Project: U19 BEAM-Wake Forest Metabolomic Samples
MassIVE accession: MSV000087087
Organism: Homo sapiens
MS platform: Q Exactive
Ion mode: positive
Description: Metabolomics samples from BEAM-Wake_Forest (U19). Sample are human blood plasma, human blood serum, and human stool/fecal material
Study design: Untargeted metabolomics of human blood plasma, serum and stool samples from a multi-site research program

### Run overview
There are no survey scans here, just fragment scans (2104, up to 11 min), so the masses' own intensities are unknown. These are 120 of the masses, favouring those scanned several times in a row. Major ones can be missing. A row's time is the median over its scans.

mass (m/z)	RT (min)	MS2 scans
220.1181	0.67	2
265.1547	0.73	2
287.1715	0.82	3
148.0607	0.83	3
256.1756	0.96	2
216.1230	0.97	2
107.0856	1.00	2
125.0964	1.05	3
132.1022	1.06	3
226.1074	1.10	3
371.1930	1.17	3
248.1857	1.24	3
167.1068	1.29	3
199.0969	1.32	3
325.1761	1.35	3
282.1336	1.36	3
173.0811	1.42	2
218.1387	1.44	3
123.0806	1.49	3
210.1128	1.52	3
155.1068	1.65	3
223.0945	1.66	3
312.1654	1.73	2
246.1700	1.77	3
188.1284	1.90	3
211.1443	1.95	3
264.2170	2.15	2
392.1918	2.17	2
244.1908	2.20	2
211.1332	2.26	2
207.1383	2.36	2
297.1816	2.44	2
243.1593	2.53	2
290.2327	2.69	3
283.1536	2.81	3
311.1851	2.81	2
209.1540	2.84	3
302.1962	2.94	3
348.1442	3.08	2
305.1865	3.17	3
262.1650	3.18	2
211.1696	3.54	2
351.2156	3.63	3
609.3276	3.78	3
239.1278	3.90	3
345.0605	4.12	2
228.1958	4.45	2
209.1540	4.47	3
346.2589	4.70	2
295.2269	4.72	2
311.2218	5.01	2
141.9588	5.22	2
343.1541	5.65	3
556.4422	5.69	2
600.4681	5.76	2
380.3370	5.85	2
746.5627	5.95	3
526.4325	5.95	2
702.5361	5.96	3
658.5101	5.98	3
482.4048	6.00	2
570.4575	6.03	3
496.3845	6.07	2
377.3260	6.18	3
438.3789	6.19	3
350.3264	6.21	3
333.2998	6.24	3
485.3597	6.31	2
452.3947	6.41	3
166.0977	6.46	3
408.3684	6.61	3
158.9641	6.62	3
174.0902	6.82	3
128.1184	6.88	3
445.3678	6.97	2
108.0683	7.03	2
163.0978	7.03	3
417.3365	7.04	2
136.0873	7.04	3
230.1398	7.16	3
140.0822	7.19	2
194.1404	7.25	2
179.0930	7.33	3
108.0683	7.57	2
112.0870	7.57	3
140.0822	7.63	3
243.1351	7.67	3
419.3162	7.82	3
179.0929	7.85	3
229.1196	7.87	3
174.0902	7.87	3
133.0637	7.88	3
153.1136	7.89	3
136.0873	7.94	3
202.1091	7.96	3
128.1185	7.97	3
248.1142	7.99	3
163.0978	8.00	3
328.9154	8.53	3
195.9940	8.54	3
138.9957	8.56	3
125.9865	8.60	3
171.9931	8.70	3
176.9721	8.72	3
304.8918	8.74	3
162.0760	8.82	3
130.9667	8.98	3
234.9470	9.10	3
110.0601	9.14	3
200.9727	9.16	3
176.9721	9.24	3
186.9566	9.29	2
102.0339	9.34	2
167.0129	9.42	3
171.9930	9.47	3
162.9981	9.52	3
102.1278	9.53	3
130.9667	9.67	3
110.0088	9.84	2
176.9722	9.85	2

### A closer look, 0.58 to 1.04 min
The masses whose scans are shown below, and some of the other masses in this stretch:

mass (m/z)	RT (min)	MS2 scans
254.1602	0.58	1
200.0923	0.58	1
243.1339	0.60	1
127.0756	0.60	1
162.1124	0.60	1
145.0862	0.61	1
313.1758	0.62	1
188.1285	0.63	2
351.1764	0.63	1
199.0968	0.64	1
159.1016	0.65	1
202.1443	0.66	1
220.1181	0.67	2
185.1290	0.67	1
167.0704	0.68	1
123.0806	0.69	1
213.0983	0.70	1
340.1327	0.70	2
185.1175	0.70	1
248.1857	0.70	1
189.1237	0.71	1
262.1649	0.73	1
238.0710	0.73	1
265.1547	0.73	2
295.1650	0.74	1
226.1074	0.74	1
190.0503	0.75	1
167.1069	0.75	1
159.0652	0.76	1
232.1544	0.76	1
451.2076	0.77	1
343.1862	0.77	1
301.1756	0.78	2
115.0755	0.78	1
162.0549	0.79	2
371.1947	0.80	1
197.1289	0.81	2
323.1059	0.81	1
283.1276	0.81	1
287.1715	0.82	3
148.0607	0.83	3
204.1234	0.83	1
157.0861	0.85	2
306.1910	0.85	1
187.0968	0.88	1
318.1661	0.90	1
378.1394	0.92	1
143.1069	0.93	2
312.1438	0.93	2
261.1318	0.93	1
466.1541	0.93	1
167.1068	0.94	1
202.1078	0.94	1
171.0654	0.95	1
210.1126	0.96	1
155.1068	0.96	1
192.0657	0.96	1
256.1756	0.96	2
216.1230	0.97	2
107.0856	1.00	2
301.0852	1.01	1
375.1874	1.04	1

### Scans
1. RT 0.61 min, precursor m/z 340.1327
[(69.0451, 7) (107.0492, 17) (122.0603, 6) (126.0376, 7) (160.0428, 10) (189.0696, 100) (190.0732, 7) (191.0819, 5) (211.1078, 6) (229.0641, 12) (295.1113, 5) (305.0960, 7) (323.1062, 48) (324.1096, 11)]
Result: Composition C15H22N3O4S+; not identified further.
Annotated peaks: m/z 69.0451 C3H5N2+ | m/z 107.0492 C7H7O+ | m/z 122.0603 C7H8NO+ | m/z 126.0376 C6H8NS+ | m/z 160.0428 C6H10NO2S+ | m/z 189.0696 C7H13N2O2S+ | m/z 191.0819 C10H11N2O2+ | m/z 211.1078 C10H15N2O3+ | m/z 229.0641 C9H13N2O3S+ | m/z 295.1113 C14H19N2O3S+ | m/z 305.0960 C15H17N2O3S+ | m/z 323.1062 C15H19N2O4S+

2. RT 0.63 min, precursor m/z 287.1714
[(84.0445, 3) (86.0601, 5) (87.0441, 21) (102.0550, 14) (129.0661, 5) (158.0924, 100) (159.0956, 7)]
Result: Tentative composition C12H23N4O4+. Another ion of the same compound would help confirm this.
Annotated peaks: m/z 86.0601 C4H8NO+ | m/z 87.0441 C4H7O2+ | m/z 102.0550 C4H8NO2+ | m/z 129.0661 C5H9N2O2+ | m/z 158.0924 C6H12N3O2+

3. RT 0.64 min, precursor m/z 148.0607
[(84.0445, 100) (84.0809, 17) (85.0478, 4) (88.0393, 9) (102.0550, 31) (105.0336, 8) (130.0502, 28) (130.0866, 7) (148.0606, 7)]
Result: Level 2: glutamic acid | C5H9NO4 | [M+H]+ | NC(CCC(=O)O)C(=O)O Isomers are not excluded. Class: Organic acids and derivatives / Carboxylic acids and derivatives.
Annotated peaks: m/z 84.0445 C4H6NO+ | m/z 102.0550 C4H8NO2+ | m/z 130.0502 C5H8NO3+ | m/z 148.0606 precursor

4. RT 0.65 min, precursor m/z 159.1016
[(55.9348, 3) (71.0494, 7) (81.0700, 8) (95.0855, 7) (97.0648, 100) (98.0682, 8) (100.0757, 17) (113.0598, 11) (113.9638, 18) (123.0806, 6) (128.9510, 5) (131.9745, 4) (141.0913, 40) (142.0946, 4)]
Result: Likely formula C8H14O3 ([M+H]+, ion C8H15O3+).
Annotated peaks: m/z 71.0494 C4H7O+ | m/z 81.0700 C6H9+ | m/z 95.0855 C7H11+ | m/z 97.0648 C6H9O+ | m/z 113.0598 C6H9O2+ | m/z 123.0806 C8H11O+ | m/z 141.0913 C8H13O2+

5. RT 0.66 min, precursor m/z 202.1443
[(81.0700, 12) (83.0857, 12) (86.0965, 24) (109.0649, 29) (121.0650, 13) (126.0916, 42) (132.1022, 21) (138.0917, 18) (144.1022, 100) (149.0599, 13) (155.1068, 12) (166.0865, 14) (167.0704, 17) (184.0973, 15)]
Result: Likely formula C10H19NO3 ([M+H]+, ion C10H20NO3+).
Annotated peaks: m/z 81.0700 C6H9+ | m/z 83.0857 C6H11+ | m/z 86.0965 C5H12N+ | m/z 109.0649 C7H9O+ | m/z 121.0650 C8H9O+ | m/z 126.0916 C7H12NO+ | m/z 132.1022 C6H14NO2+ | m/z 138.0917 C8H12NO+ | m/z 144.1022 C7H14NO2+ | m/z 155.1068 C9H15O2+

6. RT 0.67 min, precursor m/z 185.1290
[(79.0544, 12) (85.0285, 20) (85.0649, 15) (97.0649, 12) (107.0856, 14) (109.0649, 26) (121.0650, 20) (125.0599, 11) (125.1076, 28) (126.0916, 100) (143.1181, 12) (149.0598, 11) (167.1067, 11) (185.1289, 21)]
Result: Likely formula C9H16N2O2 ([M+H]+, ion C9H17N2O2+).
Annotated peaks: m/z 79.0544 C6H7+ | m/z 85.0285 C4H5O2+ | m/z 85.0649 C5H9O+ | m/z 97.0649 C6H9O+ | m/z 107.0856 C8H11+ | m/z 109.0649 C7H9O+ | m/z 121.0650 C8H9O+ | m/z 125.0599 C7H9O2+ | m/z 125.1076 C7H13N2+ | m/z 126.0916 C7H12NO+ | m/z 143.1181 C7H15N2O+ | m/z 185.1289 precursor
Possible structures for C9H16N2O2 [M+H]+ (probability): N-[3-(2-oxopyrrolidin-1-yl)propyl]acetamide, CC(=O)NCCCN1CCCC1=O 27% | N-(4-acetamidobutyl)prop-2-enamide, C=CC(=O)NCCCCNC(C)=O (in silico) 4% | not listed 69%

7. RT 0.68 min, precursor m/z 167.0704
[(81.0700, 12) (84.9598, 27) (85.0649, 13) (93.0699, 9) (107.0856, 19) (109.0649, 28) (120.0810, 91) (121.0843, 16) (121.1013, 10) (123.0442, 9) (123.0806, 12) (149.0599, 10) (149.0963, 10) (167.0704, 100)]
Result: Neutral losses: H2O to 149.0599, CO2 to 123.0806, C2H2O3 to 93.0699, C3H2O3 to 81.0700. By mass alone: 123.0806 C8H11O+, 123.0442 C7H7O2+, 109.0649 C7H9O+, 107.0856 C8H11+, 93.0699 C7H9+, 85.0649 C5H9O+, 81.0700 C6H9+.

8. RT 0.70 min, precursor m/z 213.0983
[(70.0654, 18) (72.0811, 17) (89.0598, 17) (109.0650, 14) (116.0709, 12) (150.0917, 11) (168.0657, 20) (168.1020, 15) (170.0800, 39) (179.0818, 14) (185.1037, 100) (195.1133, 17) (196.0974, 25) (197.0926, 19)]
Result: Likely formula C8H12N4O3 ([M+H]+, ion C8H13N4O3+). This scan alone may not settle the call.
Annotated peaks: m/z 70.0654 C4H8N+ | m/z 72.0811 C4H10N+ | m/z 89.0598 C4H9O2+ | m/z 116.0709 C5H10NO2+ | m/z 170.0800 C6H10N4O2+• | m/z 185.1037 C7H13N4O2+
Possible structures for C8H12N4O3 [M+H]+ (probability): CN(C=O)c1c(N)n(C)c(=O)n(C)c1=O 39% | not listed 61%

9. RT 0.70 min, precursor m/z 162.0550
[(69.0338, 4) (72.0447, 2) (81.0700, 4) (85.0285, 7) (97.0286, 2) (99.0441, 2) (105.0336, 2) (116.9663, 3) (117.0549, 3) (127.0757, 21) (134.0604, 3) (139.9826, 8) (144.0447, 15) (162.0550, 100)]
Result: Likely formula C9H7NO2 ([M+H]+, ion C9H8NO2+).

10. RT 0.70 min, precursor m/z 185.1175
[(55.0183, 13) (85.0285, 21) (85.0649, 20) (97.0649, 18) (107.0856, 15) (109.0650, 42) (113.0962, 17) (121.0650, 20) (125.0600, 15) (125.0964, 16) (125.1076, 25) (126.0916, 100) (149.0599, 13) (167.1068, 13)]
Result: Likely formula C10H16O3 ([M+H]+, ion C10H17O3+).
Annotated peaks: m/z 55.0183 C3H3O+ | m/z 85.0285 C4H5O2+ | m/z 85.0649 C5H9O+ | m/z 97.0649 C6H9O+ | m/z 107.0856 C8H11+ | m/z 109.0650 C7H9O+ | m/z 113.0962 C7H13O+ | m/z 121.0650 C8H9O+ | m/z 125.0600 C7H9O2+ | m/z 125.0964 C8H13O+ | m/z 167.1068 C10H15O2+

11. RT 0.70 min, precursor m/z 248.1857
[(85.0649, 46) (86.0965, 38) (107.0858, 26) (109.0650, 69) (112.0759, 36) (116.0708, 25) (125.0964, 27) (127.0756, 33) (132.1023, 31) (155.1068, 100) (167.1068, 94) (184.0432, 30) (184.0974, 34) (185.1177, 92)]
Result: Composition C12H26NO4+; not identified further.
Annotated peaks: m/z 85.0649 C5H9O+ | m/z 107.0858 C8H11+ | m/z 109.0650 C7H9O+ | m/z 125.0964 C8H13O+ | m/z 127.0756 C7H11O2+ | m/z 155.1068 C9H15O2+ | m/z 167.1068 C10H15O2+ | m/z 185.1177 C10H17O3+

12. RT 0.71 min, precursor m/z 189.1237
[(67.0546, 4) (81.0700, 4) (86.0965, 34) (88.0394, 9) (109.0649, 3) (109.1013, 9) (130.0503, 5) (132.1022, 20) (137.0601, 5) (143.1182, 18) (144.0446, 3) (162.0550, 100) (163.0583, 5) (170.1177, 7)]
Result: Likely formula C8H16N2O3 ([M+H]+, ion C8H17N2O3+). Some main peaks are unassigned, so the spectrum may be mixed.

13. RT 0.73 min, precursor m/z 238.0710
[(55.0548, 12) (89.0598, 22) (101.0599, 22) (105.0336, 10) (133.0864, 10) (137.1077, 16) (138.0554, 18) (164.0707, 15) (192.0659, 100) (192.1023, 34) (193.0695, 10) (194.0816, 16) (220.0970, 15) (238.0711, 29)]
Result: Likely formula C11H11NO5 ([M+H]+, ion C11H12NO5+).
Annotated peaks: m/z 55.0548 C4H7+ | m/z 101.0599 C5H9O2+ | m/z 105.0336 C7H5O+ | m/z 138.0554 C7H8NO2+ | m/z 164.0707 C9H10NO2+ | m/z 192.0659 C10H10NO3+ | m/z 194.0816 C10H12NO3+ | m/z 238.0711 precursor

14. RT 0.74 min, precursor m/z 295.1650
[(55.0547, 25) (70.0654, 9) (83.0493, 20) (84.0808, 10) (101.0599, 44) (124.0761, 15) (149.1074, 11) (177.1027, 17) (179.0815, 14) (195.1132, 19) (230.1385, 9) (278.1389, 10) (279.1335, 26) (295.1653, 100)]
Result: Tentative composition C15H23N2O4+.
Annotated peaks: m/z 55.0547 C4H7+ | m/z 70.0654 C4H8N+ | m/z 83.0493 C5H7O+ | m/z 84.0808 C5H10N+ | m/z 101.0599 C5H9O2+ | m/z 124.0761 C7H10NO+ | m/z 149.1074 C9H13N2+ | m/z 177.1027 C10H13N2O+ | m/z 179.0815 C9H11N2O2+ | m/z 195.1132 C10H15N2O2+ | m/z 230.1385 C11H20NO4+ | m/z 278.1389 C15H20NO4+ | m/z 279.1335 C14H19N2O4+ | m/z 295.1653 precursor

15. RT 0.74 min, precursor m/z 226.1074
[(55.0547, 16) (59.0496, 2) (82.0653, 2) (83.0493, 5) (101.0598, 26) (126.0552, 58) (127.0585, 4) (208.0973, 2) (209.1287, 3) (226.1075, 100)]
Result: Composition C11H16NO4+; not identified further.
Annotated peaks: m/z 55.0547 C4H7+ | m/z 83.0493 C5H7O+ | m/z 101.0598 C5H9O2+ | m/z 126.0552 C6H8NO2+ | m/z 226.1075 precursor

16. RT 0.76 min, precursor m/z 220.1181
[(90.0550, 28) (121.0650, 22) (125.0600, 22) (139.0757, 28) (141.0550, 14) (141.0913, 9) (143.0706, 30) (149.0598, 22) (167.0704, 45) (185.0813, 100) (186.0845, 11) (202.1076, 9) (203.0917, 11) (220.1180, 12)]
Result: Composition C9H18NO5+; not identified further.
Annotated peaks: m/z 121.0650 C8H9O+ | m/z 125.0600 C7H9O2+ | m/z 139.0757 C8H11O2+ | m/z 141.0550 C7H9O3+ | m/z 141.0913 C8H13O2+ | m/z 143.0706 C7H11O3+ | m/z 149.0598 C9H9O2+ | m/z 167.0704 C9H11O3+ | m/z 185.0813 C9H13O4+ | m/z 202.1076 C9H16NO4+ | m/z 203.0917 C9H15O5+ | m/z 220.1180 precursor

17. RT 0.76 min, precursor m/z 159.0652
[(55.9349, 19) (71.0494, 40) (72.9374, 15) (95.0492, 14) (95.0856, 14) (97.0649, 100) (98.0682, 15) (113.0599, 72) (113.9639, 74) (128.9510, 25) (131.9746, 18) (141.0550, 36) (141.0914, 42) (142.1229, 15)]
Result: Likely formula C7H10O4 ([M+H]+, ion C7H11O4+).
Annotated peaks: m/z 71.0494 C4H7O+ | m/z 95.0492 C6H7O+ | m/z 97.0649 C6H9O+ | m/z 113.0599 C6H9O2+ | m/z 141.0550 C7H9O3+

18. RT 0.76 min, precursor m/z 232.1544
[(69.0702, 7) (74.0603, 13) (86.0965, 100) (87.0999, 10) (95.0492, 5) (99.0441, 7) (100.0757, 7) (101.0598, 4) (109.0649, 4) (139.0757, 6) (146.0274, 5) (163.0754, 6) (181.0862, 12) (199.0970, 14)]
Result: Composition C11H22NO4+; not identified further.
Annotated peaks: m/z 69.0702 C5H9+ | m/z 74.0603 C3H8NO+ | m/z 86.0965 C5H12N+ | m/z 95.0492 C6H7O+ | m/z 99.0441 C5H7O2+ | m/z 100.0757 C5H10NO+ | m/z 109.0649 C7H9O+ | m/z 139.0757 C8H11O2+

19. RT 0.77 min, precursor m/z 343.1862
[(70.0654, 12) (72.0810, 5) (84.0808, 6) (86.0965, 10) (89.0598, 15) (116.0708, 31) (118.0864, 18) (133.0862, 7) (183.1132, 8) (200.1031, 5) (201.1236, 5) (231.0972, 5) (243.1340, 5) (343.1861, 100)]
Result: C16H27N2O6+ fits the precursor's mass; [M+H]+ of C16H26N2O6. Structure not assigned.
Annotated peaks: m/z 70.0654 C4H8N+ | m/z 72.0810 C4H10N+ | m/z 84.0808 C5H10N+ | m/z 86.0965 C5H12N+ | m/z 89.0598 C4H9O2+ | m/z 116.0708 C5H10NO2+ | m/z 118.0864 C5H12NO2+ | m/z 133.0862 C6H13O3+ | m/z 183.1132 C9H15N2O2+ | m/z 201.1236 C9H17N2O3+ | m/z 231.0972 C9H15N2O5+ | m/z 243.1340 C11H19N2O4+ | m/z 343.1861 precursor

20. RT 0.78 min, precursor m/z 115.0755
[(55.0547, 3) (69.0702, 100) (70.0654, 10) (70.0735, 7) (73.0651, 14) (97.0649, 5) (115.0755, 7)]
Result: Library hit: Gamma-Caprolactone; C6H10O2; [M+H]+; CCC1CCC(=O)O1. Class: Organoheterocyclic compounds > Lactones.
Annotated peaks: m/z 55.0547 C4H7+ | m/z 69.0702 C5H9+ | m/z 73.0651 C4H9O+ | m/z 97.0649 C6H9O+ | m/z 115.0755 precursor

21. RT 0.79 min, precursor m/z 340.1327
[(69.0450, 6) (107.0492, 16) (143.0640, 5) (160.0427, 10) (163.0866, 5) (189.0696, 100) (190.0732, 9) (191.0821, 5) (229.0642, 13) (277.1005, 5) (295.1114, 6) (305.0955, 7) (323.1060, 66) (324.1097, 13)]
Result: Composition C15H22N3O4S+; not identified further. Likely class: Carboxylic acids and derivatives.
Annotated peaks: m/z 69.0450 C3H5N2+ | m/z 107.0492 C7H7O+ | m/z 143.0640 C6H11N2S+ | m/z 160.0427 C6H10NO2S+ | m/z 163.0866 C9H11N2O+ | m/z 189.0696 C7H13N2O2S+ | m/z 191.0821 C10H11N2O2+ | m/z 229.0642 C9H13N2O3S+ | m/z 277.1005 C14H17N2O2S+ | m/z 295.1114 C14H19N2O3S+ | m/z 305.0955 C15H17N2O3S+ | m/z 323.1060 C15H19N2O4S+

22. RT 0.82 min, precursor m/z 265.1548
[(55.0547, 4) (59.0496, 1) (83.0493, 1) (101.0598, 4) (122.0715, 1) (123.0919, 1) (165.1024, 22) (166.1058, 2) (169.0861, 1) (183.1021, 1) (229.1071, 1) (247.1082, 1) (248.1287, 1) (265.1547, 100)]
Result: Composition C14H21N2O3+; not identified further.
Annotated peaks: m/z 55.0547 C4H7+ | m/z 83.0493 C5H7O+ | m/z 101.0598 C5H9O2+ | m/z 165.1024 C9H13N2O+ | m/z 169.0861 C9H13O3+ | m/z 183.1021 C10H15O3+ | m/z 248.1287 C14H18NO3+ | m/z 265.1547 precursor

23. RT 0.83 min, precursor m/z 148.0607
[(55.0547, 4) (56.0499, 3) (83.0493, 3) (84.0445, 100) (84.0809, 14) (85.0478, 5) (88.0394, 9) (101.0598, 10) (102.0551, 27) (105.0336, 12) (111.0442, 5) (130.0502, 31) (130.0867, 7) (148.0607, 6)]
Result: [M+H]+ of C5H9NO4: glutamic acid, NC(CCC(=O)O)C(=O)O. Likely class: Carboxylic acids and derivatives.
Annotated peaks: m/z 84.0445 C4H6NO+ | m/z 88.0394 C3H6NO2+ | m/z 102.0551 C4H8NO2+ | m/z 130.0502 C5H8NO3+ | m/z 148.0607 precursor
Possible structures for C5H9NO4 [M+H]+ (probability): glutamic acid, NC(CCC(=O)O)C(=O)O 93% | not listed 7%

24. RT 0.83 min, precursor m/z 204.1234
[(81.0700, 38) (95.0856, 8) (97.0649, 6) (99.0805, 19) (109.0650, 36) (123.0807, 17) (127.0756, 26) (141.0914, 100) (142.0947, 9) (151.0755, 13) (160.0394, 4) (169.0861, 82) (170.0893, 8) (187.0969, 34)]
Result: Level 3: related to the [M+NH4]+ ion of gamma-Octanolactone, CCCCC1CCC(=O)O1, with +CO2 (+43.9898 Da). That gives C9H14O4 ([M+NH4]+). Treat the relationship as a lead only.
Annotated peaks: m/z 81.0700 C6H9+ | m/z 127.0756 C7H11O2+ | m/z 141.0914 C8H13O2+ | m/z 151.0755 C9H11O2+ | m/z 169.0861 C9H13O3+ | m/z 187.0969 C9H15O4+

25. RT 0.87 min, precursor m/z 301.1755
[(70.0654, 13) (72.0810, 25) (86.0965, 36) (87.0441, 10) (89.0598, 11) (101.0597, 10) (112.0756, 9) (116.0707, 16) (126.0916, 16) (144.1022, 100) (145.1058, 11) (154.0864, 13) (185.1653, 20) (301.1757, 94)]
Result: Likely formula C14H24N2O5 ([M+H]+, ion C14H25N2O5+). Likely class: Carboxylic acids and derivatives.
Annotated peaks: m/z 70.0654 C4H8N+ | m/z 72.0810 C4H10N+ | m/z 86.0965 C5H12N+ | m/z 87.0441 C4H7O2+ | m/z 89.0598 C4H9O2+ | m/z 101.0597 C5H9O2+ | m/z 112.0756 C6H10NO+ | m/z 116.0707 C5H10NO2+ | m/z 126.0916 C7H12NO+ | m/z 144.1022 C7H14NO2+ | m/z 154.0864 C8H12NO2+ | m/z 185.1653 C10H21N2O+ | m/z 301.1757 precursor

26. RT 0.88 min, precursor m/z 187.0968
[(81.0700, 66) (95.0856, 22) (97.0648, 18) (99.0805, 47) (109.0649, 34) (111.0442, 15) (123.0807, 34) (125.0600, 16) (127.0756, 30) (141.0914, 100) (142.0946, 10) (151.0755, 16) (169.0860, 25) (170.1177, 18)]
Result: Comes out with scan 24, and together they fit one molecule, C9H14O4, as [M+NH4]+ there and [M+H]+ here. That would make the ion C9H15O4+.
Annotated peaks: m/z 81.0700 C6H9+ | m/z 95.0856 C7H11+ | m/z 97.0648 C6H9O+ | m/z 99.0805 C6H11O+ | m/z 109.0649 C7H9O+ | m/z 111.0442 C6H7O2+ | m/z 123.0807 C8H11O+ | m/z 125.0600 C7H9O2+ | m/z 127.0756 C7H11O2+ | m/z 141.0914 C8H13O2+ | m/z 151.0755 C9H11O2+ | m/z 169.0860 C9H13O3+

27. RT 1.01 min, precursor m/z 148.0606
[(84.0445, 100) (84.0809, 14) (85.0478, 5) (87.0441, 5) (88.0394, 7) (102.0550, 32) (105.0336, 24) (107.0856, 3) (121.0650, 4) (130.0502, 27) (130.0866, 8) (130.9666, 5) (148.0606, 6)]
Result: Tentative: glutamic acid (C5H9NO4, [M+H]+), NC(CCC(=O)O)C(=O)O, or a close isomer. Compound class: Organic acids and derivatives > Carboxylic acids and derivatives.
Annotated peaks: m/z 84.0445 C4H6NO+ | m/z 102.0550 C4H8NO2+ | m/z 130.0502 C5H8NO3+ | m/z 148.0606 precursor

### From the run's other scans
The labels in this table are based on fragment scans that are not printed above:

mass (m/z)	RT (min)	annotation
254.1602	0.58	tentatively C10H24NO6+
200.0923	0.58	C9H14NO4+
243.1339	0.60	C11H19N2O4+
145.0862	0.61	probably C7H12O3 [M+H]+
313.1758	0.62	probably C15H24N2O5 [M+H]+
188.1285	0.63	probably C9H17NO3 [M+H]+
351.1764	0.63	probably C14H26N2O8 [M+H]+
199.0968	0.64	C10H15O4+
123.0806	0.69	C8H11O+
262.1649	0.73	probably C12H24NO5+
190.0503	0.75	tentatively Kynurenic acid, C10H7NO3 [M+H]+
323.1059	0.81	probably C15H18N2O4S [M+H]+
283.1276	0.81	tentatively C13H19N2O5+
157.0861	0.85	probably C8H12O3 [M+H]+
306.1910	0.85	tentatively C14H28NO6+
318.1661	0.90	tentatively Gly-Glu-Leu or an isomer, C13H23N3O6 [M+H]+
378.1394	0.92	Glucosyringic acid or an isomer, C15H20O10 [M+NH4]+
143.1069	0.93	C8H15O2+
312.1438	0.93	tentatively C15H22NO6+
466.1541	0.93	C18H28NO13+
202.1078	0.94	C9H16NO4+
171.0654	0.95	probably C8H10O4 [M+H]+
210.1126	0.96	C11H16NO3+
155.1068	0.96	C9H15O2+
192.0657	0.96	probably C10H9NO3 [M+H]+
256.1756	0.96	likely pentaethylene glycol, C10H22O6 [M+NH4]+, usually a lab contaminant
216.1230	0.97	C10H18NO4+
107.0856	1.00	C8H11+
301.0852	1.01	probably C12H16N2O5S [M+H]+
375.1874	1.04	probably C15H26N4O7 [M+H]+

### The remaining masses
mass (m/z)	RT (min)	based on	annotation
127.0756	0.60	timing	probably [M+H-H2O]+ of the molecule that gives 145.0862 (C7H12O3)
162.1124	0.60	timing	probably [M+NH4]+ of the molecule that gives 145.0862 (C7H12O3)
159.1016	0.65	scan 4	probably C8H14O3 [M+H]+
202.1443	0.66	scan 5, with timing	probably [M+NH4]+ of the molecule that gives 185.1175 (C10H16O3)
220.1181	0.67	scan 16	C9H18NO5+
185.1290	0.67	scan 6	probably C9H16N2O2 [M+H]+
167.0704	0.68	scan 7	unknown
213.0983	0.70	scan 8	probably C8H12N4O3 [M+H]+
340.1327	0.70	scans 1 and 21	C15H22N3O4S+
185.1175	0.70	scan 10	probably C10H16O3 [M+H]+
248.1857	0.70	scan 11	C12H26NO4+
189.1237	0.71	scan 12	probably C8H16N2O3 [M+H]+ (the spectrum may be mixed)
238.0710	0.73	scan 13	probably C11H11NO5 [M+H]+
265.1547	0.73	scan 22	C14H21N2O3+
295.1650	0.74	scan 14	tentatively C15H23N2O4+
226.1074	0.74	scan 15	C11H16NO4+
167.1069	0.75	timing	probably [M+H-H2O]+ of the molecule that gives 185.1175 (C10H16O3)
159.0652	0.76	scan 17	probably C7H10O4 [M+H]+
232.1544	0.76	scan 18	C11H22NO4+
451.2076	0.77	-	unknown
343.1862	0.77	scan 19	probably C16H26N2O6 [M+H]+
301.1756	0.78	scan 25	probably C14H24N2O5 [M+H]+
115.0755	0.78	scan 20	putatively Gamma-Caprolactone, C6H10O2 [M+H]+
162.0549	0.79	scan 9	probably C9H7NO2 [M+H]+
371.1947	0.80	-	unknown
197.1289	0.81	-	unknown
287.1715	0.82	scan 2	tentatively C12H23N4O4+
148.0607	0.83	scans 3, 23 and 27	putatively glutamic acid, C5H9NO4 [M+H]+
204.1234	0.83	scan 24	probably C9H14O4 [M+NH4]+
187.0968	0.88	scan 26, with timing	probably [M+H]+ of the molecule that gives 204.1234 (C9H14O4)
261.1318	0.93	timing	probably [M+Na]+ of the molecule that gives 256.1756 (likely pentaethylene glycol), usually a lab contaminant
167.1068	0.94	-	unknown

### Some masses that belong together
- At 0.61 min, 3 masses probably come from one molecule, C7H12O3: 145.0862 [M+H]+, 162.1124 [M+NH4]+ and 127.0756 [M+H-H2O]+.
- At 0.70 min, 3 masses probably come from one molecule, C10H16O3: 185.1175 [M+H]+, 202.1443 [M+NH4]+ and 167.1069 [M+H-H2O]+.
- At 0.83 min, 2 masses probably come from one molecule, C9H14O4: 204.1234 [M+NH4]+ and 187.0968 [M+H]+.
- At 0.96 min, 2 masses probably come from one molecule, likely pentaethylene glycol (C10H22O6), usually a lab contaminant: 256.1756 [M+NH4]+ and 261.1318 [M+Na]+.